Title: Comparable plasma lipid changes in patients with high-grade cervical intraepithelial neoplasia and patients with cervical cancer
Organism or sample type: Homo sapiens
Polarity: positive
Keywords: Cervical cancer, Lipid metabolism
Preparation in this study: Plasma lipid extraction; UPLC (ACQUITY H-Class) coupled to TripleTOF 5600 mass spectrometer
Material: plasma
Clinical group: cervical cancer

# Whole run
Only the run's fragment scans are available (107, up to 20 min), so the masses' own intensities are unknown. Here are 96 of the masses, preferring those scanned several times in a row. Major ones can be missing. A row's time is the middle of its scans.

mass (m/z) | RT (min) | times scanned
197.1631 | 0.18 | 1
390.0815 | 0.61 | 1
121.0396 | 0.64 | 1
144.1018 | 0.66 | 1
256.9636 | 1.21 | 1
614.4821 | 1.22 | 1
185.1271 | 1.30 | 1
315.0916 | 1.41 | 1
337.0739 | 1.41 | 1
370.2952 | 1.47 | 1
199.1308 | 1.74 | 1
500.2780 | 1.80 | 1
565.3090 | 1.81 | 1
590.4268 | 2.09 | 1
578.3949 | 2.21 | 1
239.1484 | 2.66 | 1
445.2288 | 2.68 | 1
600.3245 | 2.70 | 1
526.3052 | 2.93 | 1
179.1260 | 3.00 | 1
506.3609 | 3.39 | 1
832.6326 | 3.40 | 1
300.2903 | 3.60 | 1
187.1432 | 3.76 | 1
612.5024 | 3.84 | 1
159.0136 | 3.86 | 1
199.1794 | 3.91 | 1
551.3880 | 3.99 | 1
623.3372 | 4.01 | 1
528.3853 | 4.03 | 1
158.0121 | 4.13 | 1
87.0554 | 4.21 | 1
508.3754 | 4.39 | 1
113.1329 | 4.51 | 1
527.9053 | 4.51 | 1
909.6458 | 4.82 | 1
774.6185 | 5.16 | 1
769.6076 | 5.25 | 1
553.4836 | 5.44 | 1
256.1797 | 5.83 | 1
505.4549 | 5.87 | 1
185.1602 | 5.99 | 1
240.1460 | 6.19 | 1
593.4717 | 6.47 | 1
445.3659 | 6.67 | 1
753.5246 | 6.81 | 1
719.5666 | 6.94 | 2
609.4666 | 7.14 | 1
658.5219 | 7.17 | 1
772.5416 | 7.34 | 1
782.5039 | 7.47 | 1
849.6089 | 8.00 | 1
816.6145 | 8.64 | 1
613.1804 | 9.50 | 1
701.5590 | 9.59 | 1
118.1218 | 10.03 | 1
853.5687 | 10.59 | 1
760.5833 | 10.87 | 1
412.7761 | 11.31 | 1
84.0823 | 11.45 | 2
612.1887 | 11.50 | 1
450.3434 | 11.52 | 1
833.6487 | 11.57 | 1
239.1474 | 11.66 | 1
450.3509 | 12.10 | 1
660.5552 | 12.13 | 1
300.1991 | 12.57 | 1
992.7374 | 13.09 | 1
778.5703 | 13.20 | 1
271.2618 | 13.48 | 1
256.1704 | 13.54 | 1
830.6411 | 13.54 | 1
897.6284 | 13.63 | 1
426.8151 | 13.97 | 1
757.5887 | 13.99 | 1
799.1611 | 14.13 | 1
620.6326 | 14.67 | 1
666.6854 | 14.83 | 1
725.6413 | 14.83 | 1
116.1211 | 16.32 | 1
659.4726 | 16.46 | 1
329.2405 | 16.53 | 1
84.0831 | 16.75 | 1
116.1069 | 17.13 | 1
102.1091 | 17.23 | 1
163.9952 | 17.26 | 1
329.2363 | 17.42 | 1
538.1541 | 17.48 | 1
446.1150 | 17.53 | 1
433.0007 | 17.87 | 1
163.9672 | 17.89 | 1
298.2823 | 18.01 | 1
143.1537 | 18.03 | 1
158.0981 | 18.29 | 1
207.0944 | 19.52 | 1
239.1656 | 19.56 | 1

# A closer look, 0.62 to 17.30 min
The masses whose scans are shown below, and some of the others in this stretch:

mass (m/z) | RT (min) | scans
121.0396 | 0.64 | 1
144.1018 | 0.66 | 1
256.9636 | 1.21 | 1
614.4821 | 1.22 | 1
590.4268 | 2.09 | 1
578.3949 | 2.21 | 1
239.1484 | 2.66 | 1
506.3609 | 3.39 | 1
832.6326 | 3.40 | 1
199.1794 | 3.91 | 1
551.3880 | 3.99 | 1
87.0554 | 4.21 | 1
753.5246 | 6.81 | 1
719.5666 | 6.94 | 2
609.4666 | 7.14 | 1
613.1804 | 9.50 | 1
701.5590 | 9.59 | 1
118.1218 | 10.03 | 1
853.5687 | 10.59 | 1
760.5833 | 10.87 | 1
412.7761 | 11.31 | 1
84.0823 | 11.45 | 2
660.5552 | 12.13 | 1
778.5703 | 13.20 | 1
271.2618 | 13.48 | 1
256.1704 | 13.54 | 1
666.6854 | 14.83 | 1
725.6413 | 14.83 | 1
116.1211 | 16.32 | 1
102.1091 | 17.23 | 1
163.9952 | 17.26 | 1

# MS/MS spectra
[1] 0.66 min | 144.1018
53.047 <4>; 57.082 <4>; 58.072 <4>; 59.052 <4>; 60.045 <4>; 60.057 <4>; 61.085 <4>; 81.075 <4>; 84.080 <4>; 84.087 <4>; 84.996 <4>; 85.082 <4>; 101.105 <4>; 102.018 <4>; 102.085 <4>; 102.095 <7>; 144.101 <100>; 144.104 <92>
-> Tentative composition C7H14NO2+.

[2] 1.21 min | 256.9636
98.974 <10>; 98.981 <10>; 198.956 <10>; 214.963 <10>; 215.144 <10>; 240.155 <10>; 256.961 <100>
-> Likely inorganic or metal-containing ion. Confidence 0.65.

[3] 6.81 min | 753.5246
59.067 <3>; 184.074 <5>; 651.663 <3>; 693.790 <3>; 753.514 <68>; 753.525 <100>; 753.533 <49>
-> Tentative composition C42H75NO8P+. What was isolated is the M+1 isotope of that ion.

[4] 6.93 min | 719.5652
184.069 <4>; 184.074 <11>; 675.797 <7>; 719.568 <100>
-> Tentative composition C39H80N2O7P+. A better scan would help confirm this.

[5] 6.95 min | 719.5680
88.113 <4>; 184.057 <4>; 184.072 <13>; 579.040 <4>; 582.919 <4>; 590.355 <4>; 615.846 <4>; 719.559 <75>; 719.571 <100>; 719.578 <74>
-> Tentative composition C39H80N2O7P+.

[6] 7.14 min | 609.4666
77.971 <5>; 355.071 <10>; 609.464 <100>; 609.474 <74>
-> Tentative composition C32H67NO7P+. What was isolated is the M+1 isotope of that ion.

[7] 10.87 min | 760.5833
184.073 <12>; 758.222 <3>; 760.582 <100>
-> Tentatively the lipid PC 34:1 (C42H82NO8P, [M+H]+). Confidence 0.52.
Fragment ions:
- 760.582 C42H83NO8P+ (precursor)
- 184.073 C5H15NO4P+

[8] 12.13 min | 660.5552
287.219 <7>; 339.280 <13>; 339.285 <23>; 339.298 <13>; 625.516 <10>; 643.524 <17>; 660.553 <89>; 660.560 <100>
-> Composition C41H74NO5+; not identified further. A better scan would help confirm this. Confidence 0.92.
Fragment ions:
- 660.560 C41H74NO5+ (precursor)
- 660.553 C41H74NO5+ (precursor)
- 643.524 C41H71O5+
- 625.516 C41H69O4+

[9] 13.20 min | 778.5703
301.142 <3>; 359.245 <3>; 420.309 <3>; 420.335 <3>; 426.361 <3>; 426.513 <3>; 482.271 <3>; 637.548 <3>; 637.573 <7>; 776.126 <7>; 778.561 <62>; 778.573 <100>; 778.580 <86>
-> Tentative composition C45H81NO7P+. A better scan would help confirm this.

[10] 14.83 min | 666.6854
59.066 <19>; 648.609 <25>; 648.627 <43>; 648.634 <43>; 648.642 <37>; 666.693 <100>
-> Likely inorganic or metal-containing ion. A better scan would help confirm this. Confidence 0.74.

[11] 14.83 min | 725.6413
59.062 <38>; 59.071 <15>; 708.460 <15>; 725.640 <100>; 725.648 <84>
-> Tentative composition C43H85N2O6+. This ion alone may not settle the call.

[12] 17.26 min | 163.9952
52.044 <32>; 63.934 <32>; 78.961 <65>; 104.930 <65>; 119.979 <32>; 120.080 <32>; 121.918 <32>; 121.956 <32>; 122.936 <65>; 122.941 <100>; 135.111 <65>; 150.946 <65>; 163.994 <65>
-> Likely inorganic or metal-containing ion. Confidence 0.65.

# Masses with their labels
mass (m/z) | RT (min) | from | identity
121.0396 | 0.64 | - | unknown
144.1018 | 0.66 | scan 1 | tentatively C7H14NO2+
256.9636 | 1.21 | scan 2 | probably an inorganic or metal-containing ion
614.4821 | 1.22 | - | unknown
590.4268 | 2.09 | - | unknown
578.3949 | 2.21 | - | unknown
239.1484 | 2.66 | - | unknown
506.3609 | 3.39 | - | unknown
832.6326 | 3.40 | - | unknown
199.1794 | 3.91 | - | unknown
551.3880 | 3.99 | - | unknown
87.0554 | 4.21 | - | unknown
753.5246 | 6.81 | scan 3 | perhaps an isotope peak of C42H75NO8P+
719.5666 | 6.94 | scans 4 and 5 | tentatively C39H80N2O7P+
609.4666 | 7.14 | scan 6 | perhaps an isotope peak of C32H67NO7P+
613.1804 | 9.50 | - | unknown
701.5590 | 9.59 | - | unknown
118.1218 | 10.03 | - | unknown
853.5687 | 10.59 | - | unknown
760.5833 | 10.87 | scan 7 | tentatively PC 34:1, C42H82NO8P [M+H]+
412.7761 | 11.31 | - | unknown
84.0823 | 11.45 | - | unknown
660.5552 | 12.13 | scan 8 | probably C41H74NO5+
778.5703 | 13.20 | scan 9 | tentatively C45H81NO7P+
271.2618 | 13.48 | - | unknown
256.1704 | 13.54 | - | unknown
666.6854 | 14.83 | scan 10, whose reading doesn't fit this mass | unknown
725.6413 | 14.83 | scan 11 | tentatively C43H85N2O6+
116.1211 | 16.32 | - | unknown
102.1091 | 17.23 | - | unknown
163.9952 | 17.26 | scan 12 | probably an inorganic or metal-containing ion